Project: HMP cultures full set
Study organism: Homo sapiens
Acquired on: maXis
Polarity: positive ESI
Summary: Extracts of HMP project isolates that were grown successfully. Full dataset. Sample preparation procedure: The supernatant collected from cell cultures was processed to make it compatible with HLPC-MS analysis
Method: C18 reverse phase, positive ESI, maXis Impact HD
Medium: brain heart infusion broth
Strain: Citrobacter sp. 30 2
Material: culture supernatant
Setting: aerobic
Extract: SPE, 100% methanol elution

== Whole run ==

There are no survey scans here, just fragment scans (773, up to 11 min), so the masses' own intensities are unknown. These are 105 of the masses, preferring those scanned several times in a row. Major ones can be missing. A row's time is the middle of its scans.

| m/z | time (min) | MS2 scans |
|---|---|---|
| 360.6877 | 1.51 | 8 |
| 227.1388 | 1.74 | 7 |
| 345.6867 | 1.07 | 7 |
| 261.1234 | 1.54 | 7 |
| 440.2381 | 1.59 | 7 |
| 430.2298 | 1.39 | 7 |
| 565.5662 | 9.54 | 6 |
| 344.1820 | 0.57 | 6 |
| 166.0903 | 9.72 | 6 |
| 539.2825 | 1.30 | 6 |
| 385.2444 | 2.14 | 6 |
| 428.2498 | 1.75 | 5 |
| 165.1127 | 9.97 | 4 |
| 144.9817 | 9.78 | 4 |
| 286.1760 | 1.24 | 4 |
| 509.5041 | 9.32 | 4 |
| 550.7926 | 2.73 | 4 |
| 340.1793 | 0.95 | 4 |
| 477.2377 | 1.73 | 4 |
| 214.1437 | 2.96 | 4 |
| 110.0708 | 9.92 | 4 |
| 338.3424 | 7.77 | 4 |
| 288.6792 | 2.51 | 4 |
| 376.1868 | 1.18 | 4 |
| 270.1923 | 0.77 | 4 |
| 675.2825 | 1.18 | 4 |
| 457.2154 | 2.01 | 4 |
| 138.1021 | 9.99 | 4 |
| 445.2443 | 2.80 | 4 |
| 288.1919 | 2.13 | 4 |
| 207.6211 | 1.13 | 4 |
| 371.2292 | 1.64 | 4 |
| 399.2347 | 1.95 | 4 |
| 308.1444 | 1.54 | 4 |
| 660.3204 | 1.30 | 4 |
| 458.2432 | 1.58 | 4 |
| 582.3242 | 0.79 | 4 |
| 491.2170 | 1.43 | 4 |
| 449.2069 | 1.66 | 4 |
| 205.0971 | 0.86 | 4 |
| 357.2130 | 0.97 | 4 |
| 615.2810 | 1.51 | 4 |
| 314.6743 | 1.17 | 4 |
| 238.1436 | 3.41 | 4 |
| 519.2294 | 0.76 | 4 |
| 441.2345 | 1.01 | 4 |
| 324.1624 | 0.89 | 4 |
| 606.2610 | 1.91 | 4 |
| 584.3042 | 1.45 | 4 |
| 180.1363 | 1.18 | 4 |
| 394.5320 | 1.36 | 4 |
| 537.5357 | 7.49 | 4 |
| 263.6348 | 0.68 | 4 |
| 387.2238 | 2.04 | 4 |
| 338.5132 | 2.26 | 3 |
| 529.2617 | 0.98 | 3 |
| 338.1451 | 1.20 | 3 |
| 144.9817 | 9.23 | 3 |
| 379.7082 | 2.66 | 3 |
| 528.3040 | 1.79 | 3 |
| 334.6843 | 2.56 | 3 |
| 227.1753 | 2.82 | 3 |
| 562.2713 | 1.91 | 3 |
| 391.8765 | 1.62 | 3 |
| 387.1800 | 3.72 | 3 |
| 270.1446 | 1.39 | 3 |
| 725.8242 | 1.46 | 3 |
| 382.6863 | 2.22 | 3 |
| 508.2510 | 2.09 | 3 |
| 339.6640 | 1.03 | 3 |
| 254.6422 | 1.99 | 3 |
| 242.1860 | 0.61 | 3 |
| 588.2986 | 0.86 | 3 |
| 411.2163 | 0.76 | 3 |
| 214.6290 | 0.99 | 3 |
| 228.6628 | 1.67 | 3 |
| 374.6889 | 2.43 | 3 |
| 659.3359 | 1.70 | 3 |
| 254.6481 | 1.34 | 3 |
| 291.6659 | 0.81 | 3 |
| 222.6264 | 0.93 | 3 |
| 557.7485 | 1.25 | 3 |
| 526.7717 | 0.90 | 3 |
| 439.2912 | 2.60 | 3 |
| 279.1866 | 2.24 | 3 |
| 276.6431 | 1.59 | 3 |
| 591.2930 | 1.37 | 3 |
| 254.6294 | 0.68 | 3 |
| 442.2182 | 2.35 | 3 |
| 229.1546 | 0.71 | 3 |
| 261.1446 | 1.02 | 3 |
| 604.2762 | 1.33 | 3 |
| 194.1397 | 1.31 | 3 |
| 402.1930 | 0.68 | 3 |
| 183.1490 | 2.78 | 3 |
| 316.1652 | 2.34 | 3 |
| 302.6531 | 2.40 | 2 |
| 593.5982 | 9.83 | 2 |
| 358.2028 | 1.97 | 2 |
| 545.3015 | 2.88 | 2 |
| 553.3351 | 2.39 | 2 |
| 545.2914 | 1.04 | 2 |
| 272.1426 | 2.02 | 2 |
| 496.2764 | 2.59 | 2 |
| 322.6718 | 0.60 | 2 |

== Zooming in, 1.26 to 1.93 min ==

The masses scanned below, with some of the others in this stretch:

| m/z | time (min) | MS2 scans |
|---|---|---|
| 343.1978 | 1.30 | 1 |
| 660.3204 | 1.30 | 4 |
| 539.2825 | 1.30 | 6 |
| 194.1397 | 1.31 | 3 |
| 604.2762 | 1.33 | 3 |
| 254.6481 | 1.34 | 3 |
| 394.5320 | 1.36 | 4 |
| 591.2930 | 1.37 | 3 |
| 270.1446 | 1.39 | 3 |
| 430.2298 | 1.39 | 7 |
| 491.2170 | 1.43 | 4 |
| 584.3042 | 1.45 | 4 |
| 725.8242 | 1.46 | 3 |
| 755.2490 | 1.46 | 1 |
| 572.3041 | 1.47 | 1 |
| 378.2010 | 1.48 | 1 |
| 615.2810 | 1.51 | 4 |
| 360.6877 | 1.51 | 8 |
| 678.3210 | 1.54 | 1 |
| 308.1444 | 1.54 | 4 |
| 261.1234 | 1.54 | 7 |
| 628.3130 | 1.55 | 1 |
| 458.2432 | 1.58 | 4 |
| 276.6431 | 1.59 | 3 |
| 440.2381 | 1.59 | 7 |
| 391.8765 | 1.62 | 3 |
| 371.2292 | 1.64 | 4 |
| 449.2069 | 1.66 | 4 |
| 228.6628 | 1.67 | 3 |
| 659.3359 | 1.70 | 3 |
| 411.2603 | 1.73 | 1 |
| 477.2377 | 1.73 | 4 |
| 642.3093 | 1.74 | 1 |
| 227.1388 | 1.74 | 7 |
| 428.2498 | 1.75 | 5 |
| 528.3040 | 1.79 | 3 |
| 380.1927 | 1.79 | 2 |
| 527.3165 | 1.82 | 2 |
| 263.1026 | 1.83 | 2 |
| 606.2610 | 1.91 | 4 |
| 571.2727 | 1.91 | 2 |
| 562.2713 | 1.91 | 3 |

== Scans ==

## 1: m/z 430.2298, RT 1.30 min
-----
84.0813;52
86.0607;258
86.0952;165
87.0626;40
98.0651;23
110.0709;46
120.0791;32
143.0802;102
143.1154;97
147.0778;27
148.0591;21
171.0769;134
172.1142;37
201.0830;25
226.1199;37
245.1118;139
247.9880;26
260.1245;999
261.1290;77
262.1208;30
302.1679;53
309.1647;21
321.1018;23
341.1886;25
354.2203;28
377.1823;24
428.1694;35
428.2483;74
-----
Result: C18H32N5O7+; most likely C18H31N5O7 as [M+H]+. No structure assigned. Confidence 0.93. Class: Carboxylic acids and derivatives.

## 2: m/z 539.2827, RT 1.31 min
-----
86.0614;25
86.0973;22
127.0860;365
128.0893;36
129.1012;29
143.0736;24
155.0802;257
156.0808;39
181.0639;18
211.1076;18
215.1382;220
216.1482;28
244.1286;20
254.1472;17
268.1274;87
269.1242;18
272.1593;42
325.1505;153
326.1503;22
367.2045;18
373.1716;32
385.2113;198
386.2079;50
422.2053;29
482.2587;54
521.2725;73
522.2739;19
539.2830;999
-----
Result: C24H39N6O8+; most likely C24H38N6O8 as [M+H]+. No structure assigned. Confidence 0.95. Class: Polypeptides.
Candidates for C24H38N6O8 [M+H]+, with the chance of each:
- CC(C)C(NC(=O)C1CCCN1C(=O)CNC(=O)C1CC(O)CN1C(=O)C1CCCN1C(=O)CN)C(=O)O (in silico), p=21%
- none of these, p=79%

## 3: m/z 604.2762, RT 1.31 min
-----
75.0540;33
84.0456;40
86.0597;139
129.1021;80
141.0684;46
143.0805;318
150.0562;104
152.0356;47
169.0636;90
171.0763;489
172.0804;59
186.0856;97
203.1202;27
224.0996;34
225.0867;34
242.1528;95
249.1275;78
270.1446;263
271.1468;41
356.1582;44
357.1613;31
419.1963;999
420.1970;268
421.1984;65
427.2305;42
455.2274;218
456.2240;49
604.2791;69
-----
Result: C24H42N7O9S+; most likely C24H41N7O9S as [M+H]+. No structure assigned. Confidence 0.93. Class: Carboxylic acids and derivatives.
Candidates for C24H41N7O9S [M+H]+, with the chance of each:
- CSCCC(NC(=O)C(NC(=O)CNC(=O)C1CC(O)CN1C(=O)C(CCC(N)=O)NC(=O)CN)C(C)C)C(=O)O (in silico), p=19%
- none of these, p=81%

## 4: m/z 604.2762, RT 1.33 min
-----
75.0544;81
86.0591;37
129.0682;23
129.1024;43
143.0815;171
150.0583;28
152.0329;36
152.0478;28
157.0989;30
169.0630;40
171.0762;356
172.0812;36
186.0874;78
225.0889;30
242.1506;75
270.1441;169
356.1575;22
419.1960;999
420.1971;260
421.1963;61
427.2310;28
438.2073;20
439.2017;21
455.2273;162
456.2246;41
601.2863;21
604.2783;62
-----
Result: C24H42N7O9S+; most likely C24H41N7O9S as [M+H]+. No structure assigned. Confidence 0.98.
Candidates for C24H41N7O9S [M+H]+, with the chance of each:
- CSCCC(NC(=O)C(NC(=O)CNC(=O)C1CC(O)CN1C(=O)C(CCC(N)=O)NC(=O)CN)C(C)C)C(=O)O (in silico), p=17%
- none of these, p=83%

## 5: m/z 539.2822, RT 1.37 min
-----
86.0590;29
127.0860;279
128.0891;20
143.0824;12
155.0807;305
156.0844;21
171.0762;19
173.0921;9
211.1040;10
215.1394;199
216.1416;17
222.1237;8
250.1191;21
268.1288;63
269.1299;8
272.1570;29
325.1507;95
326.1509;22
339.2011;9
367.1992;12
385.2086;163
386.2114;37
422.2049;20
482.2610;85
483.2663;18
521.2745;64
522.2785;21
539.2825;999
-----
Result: C24H39N6O8+; most likely C24H38N6O8 as [M+H]+. No structure assigned. Confidence 0.97. Class: Polypeptides.
Candidates for C24H38N6O8 [M+H]+, with the chance of each:
- CC(C)C(NC(=O)C1CCCN1C(=O)CNC(=O)C1CC(O)CN1C(=O)C1CCCN1C(=O)CN)C(=O)O (in silico), p=21%
- none of these, p=79%

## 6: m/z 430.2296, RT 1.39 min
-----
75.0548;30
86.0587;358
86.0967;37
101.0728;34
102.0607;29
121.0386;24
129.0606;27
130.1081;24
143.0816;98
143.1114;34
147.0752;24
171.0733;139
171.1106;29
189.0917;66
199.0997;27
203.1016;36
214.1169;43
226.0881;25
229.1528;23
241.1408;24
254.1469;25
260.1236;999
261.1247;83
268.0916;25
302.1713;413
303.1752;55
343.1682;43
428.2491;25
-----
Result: C18H32N5O7+; most likely C18H31N5O7 as [M+H]+. No structure assigned. Confidence 0.95. Class: Carboxylic acids and derivatives.

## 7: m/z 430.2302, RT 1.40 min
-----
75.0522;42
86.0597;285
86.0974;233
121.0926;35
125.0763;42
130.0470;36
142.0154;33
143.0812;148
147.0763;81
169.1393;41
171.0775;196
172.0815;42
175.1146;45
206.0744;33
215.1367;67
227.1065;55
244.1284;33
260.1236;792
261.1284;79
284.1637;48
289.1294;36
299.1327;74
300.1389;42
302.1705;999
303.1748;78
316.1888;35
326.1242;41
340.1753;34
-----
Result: C18H32N5O7+; most likely C18H31N5O7 as [M+H]+. No structure assigned. Confidence 0.93. Class: Carboxylic acids and derivatives.

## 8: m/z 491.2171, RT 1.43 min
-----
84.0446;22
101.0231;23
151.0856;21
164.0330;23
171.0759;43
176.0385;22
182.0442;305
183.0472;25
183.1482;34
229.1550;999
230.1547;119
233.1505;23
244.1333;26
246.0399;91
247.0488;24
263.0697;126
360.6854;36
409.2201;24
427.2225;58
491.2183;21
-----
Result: C20H35N4O8S+; most likely C20H34N4O8S as [M+H]+. No structure assigned. Confidence 0.95. Class: Polypeptides.

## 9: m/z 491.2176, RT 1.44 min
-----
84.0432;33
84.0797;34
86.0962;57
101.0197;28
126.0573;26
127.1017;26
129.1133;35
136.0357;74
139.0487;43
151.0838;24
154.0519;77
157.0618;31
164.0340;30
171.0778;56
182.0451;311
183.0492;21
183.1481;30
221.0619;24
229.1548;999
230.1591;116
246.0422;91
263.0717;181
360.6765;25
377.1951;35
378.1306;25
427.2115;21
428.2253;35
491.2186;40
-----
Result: C20H35N4O8S+; most likely C20H34N4O8S as [M+H]+. No structure assigned. Confidence 0.94.

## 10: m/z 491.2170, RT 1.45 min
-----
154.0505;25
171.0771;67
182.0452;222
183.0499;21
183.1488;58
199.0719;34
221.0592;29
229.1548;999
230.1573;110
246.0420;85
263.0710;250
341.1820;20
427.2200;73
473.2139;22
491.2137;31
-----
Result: C20H35N4O8S+; most likely C20H34N4O8S as [M+H]+. No structure assigned. Confidence 0.97. Class: Polypeptides.

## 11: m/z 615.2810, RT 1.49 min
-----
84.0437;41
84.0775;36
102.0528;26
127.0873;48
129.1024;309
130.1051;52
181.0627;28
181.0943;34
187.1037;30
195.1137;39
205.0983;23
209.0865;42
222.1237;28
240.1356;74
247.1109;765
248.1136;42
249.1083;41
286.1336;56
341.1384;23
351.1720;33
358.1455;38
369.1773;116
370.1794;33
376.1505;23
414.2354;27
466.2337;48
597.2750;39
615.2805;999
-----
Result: C26H43N6O9S+; most likely C26H42N6O9S as [M+H]+. No structure assigned. Confidence 0.92.
Candidates for C26H42N6O9S [M+H]+, with the chance of each:
- CSCCC(NC(=O)C1CCCN1C(=O)C(CCC(=O)O)NC(=O)C(CCCCN)NC(=O)C1CCC(=O)N1)C(=O)O (in silico), p=23%
- none of these, p=77%

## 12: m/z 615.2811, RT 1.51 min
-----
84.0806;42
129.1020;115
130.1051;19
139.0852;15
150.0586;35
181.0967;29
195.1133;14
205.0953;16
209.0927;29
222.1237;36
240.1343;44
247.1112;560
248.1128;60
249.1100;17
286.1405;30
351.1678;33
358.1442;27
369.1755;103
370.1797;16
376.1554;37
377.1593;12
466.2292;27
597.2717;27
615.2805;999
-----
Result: C26H43N6O9S+; most likely C26H42N6O9S as [M+H]+. No structure assigned. Confidence 0.94. Class: Polypeptides.
Candidates for C26H42N6O9S [M+H]+, with the chance of each:
- CSCCC(NC(=O)C1CCCN1C(=O)C(CCC(=O)O)NC(=O)C(CCCCN)NC(=O)C1CCC(=O)N1)C(=O)O (in silico), p=23%
- none of these, p=77%

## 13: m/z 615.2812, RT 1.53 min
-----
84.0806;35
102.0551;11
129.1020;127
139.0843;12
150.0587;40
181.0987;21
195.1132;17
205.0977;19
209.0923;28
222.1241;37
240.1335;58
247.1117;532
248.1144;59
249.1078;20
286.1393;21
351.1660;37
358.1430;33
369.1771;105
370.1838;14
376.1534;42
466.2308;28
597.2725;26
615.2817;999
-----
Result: C26H43N6O9S+; most likely C26H42N6O9S as [M+H]+. No structure assigned. Confidence 0.94. Class: Polypeptides.
Candidates for C26H42N6O9S [M+H]+, with the chance of each:
- CSCCC(NC(=O)C1CCCN1C(=O)C(CCC(=O)O)NC(=O)C(CCCCN)NC(=O)C1CCC(=O)N1)C(=O)O (in silico), p=23%
- none of these, p=77%

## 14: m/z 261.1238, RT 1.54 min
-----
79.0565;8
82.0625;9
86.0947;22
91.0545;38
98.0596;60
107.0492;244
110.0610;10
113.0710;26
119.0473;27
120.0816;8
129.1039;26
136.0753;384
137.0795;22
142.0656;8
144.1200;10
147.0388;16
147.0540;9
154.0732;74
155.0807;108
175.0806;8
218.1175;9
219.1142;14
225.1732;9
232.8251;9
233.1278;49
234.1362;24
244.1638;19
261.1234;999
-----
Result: Level 3: C14H16N2O3 | [M+H]+ | cyclo(tyrosyl-prolyl) or isomer | c1(O)ccc(CC2N=C(O)C3CCCN3C2=O)cc1. Compound class: Carboxylic acids and derivatives.

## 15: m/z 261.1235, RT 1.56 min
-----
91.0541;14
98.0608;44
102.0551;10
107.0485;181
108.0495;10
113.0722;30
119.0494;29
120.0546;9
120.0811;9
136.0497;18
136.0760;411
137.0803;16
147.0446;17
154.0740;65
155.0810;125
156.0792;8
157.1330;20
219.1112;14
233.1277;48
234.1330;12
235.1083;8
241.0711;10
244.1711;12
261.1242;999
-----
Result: [M+H]+ of C14H16N2O3. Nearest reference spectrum cyclo(tyrosyl-prolyl), O=C1C(Cc2ccc(O)cc2)N=C(O)C2CCCN12; the fit is partial, so an isomer is as likely.

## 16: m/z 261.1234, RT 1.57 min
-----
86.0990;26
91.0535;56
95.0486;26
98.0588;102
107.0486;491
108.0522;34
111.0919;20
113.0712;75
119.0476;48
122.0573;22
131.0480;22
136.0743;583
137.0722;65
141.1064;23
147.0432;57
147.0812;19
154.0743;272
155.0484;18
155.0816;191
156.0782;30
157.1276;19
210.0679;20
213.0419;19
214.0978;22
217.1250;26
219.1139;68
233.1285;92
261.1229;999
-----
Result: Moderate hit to cyclo(tyrosyl-prolyl), O=C1C(Cc2ccc(O)cc2)N=C(O)C2CCCN12; C14H16N2O3 as [M+H]+. The formula is firmer than the structure. Compound class: Carboxylic acids and derivatives.

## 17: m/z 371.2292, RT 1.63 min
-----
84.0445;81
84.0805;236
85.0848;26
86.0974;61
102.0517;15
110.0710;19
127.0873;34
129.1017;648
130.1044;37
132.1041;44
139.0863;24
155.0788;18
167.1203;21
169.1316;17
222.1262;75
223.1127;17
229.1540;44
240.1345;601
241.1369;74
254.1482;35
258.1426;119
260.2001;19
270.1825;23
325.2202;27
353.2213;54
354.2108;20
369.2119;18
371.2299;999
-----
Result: The ion is C17H31N4O5+. Confidence 1.00.
Candidates, with the chance of each:
- Glu-Lys-Leu, CC(C)CC(NC(=O)C(CCCCN)NC(=O)C(N)CCC(=O)O)C(=O)O as [M+H-H2O]+, p=6%
- CC(C)CC(NC(=O)C(CCCCN)NC(=O)C1CCC(=O)N1)C(=O)O as [M+H]+ (in silico), p=4%
- Glu-Lys-Ile, CCC(C)C(NC(=O)C(CCCCN)NC(=O)C(N)CCC(=O)O)C(=O)O as [M+H-H2O]+, p=4%
- none of these, p=86%

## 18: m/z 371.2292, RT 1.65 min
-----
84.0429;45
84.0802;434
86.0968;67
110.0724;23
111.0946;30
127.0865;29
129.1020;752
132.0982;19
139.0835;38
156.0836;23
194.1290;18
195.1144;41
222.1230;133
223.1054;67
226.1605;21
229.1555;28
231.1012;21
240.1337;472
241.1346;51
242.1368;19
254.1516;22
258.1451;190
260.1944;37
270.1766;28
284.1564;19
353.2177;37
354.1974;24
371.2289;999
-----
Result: The ion is C17H31N4O5+. Confidence 1.00.
Candidates, with the chance of each:
- Glu-Lys-Leu, CC(C)CC(NC(=O)C(CCCCN)NC(=O)C(N)CCC(=O)O)C(=O)O as [M+H-H2O]+, p=6%
- CC(C)CC(NC(=O)C(CCCCN)NC(=O)C1CCC(=O)N1)C(=O)O as [M+H]+ (in silico), p=4%
- Glu-Lys-Ile, CCC(C)C(NC(=O)C(CCCCN)NC(=O)C(N)CCC(=O)O)C(=O)O as [M+H-H2O]+, p=4%
- none of these, p=86%

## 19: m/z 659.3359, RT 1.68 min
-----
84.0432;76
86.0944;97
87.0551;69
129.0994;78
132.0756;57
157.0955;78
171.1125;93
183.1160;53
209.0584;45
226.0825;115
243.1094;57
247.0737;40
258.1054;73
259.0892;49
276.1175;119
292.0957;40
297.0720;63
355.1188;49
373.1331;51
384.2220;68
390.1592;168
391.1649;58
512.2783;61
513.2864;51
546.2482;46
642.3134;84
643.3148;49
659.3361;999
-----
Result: C27H47N8O11+; most likely C27H46N8O11 as [M+H]+. No structure assigned. Confidence 0.93. Class: Polypeptides.

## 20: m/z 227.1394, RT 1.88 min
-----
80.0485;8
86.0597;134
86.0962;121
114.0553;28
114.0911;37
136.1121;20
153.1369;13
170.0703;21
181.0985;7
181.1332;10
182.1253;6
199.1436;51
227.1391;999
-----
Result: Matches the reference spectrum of cyclo(L-Leu-L-4-Hyp). Formula C11H18N2O3, ion [M+H]+, structure CC(C)CC1NC(=O)C2CC(O)CN2C1=O. Isomers are not excluded.

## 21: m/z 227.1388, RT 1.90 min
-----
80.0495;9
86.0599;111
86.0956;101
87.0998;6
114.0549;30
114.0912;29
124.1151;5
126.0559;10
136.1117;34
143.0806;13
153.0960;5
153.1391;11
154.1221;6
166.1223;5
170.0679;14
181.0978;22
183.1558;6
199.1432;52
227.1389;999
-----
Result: [M+H]+, C11H18N2O3, CC(C)CC1NC(=O)C2CC(O)CN2C1=O, cyclo(L-Leu-L-4-Hyp) [level 2] No standard was run, so an isomer is possible.

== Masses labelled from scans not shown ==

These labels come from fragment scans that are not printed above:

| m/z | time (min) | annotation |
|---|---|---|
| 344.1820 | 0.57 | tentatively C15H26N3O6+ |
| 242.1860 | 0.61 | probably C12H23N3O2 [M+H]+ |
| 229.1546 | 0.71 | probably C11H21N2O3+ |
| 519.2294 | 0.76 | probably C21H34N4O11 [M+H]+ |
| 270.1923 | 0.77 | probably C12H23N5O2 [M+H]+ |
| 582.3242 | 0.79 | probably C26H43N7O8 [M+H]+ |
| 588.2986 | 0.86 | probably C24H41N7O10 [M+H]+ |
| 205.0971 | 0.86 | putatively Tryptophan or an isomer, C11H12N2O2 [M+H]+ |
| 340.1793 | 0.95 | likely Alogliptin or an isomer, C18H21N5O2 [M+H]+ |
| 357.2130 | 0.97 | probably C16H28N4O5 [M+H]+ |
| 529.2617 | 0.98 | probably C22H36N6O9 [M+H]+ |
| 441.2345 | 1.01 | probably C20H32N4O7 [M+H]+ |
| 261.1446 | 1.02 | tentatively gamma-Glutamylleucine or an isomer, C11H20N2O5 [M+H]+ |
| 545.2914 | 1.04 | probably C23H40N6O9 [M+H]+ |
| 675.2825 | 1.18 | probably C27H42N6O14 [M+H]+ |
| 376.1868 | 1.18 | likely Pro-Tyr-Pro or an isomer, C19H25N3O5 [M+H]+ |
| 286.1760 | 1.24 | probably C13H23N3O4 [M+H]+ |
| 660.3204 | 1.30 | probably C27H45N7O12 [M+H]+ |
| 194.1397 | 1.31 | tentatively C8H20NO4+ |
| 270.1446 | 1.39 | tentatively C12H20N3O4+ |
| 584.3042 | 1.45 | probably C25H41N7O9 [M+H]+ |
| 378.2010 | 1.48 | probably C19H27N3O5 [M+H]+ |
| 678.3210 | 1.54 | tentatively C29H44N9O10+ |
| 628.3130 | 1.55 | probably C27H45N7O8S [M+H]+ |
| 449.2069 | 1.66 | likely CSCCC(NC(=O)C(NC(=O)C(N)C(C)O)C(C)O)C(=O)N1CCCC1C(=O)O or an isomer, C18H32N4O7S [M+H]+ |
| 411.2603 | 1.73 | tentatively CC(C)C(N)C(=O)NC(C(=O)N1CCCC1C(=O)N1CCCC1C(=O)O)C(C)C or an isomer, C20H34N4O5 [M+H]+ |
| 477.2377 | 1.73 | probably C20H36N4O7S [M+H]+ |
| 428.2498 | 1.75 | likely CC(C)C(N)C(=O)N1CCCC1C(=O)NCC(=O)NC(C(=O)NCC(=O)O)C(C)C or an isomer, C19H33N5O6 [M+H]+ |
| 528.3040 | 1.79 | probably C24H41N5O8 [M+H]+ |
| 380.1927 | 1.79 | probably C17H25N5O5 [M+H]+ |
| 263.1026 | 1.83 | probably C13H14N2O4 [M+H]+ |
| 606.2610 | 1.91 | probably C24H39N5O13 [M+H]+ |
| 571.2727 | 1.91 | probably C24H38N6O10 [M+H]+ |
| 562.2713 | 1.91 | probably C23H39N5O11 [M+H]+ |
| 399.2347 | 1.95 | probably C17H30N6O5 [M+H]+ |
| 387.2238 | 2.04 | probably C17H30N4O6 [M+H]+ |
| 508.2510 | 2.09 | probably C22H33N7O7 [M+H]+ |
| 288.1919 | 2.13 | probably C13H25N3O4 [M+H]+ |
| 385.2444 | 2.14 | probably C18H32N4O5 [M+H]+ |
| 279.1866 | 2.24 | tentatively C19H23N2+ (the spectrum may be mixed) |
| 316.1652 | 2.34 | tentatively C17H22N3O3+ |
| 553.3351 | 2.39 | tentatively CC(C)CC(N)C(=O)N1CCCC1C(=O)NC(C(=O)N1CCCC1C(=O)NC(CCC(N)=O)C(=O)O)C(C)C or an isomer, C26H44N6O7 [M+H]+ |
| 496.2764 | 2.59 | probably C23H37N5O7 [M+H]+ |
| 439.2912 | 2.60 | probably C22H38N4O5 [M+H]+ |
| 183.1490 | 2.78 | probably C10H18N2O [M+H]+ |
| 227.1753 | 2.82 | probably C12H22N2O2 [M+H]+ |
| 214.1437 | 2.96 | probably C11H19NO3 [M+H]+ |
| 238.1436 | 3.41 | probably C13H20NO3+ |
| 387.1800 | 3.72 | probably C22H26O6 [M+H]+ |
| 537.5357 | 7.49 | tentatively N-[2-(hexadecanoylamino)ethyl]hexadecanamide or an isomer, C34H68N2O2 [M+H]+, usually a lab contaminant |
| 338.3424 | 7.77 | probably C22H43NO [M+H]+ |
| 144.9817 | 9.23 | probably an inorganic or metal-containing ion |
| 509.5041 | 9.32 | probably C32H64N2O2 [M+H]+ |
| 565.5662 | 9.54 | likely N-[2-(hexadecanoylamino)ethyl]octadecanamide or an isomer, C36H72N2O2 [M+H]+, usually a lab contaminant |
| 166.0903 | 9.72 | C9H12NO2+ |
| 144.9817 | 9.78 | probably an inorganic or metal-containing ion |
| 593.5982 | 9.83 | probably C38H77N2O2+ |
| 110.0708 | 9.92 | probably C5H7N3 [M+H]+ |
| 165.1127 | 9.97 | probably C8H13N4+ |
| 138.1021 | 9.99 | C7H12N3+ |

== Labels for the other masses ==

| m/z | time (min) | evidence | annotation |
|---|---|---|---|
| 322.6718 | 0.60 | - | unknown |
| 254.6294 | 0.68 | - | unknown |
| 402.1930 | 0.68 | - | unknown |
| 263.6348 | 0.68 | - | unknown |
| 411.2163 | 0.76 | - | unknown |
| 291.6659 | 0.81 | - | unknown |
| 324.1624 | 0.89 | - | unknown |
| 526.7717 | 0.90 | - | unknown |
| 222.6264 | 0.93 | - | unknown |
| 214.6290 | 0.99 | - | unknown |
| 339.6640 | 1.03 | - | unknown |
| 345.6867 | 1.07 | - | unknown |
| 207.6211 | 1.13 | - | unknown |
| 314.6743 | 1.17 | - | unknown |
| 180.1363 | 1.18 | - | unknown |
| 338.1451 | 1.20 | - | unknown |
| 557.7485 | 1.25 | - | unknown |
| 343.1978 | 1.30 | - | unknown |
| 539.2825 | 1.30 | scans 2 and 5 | probably C24H38N6O8 [M+H]+ |
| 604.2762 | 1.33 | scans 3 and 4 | probably C24H41N7O9S [M+H]+ |
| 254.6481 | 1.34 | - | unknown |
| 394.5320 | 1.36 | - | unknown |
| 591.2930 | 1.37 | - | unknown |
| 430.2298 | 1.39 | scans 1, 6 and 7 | probably C18H31N5O7 [M+H]+ |
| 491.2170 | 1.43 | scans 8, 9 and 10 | probably C20H34N4O8S [M+H]+ |
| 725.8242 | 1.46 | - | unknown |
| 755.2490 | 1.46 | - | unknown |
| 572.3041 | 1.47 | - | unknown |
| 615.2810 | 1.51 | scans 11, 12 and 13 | probably C26H42N6O9S [M+H]+ |
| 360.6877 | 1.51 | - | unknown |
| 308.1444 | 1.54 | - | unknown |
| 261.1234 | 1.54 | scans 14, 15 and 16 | tentatively cyclo(tyrosyl-prolyl) or an isomer, C14H16N2O3 [M+H]+ |
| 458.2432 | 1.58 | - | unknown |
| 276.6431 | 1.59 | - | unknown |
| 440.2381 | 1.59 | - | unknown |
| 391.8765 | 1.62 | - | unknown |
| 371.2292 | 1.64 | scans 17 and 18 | C17H31N4O5+ |
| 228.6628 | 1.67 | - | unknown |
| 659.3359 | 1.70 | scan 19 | probably C27H46N8O11 [M+H]+ |
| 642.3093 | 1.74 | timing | probably [M+H-NH3]+ of the molecule that gives 659.3359 (C27H46N8O11) |
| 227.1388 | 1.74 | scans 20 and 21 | putatively cyclo(L-Leu-L-4-Hyp) or an isomer, C11H18N2O3 [M+H]+ |
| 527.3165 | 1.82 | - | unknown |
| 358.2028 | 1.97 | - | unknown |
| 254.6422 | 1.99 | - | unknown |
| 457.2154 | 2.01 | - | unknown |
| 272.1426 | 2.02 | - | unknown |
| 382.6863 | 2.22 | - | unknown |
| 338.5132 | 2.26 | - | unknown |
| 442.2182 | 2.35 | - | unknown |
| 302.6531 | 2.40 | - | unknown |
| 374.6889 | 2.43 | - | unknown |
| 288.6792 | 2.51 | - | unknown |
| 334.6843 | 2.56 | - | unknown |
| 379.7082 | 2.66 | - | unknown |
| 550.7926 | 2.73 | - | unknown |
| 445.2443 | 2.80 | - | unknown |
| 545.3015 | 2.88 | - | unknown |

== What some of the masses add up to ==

- At 1.70 min, 2 masses probably come from one molecule, C27H46N8O11: 659.3359 [M+H]+ and 642.3093 [M+H-NH3]+.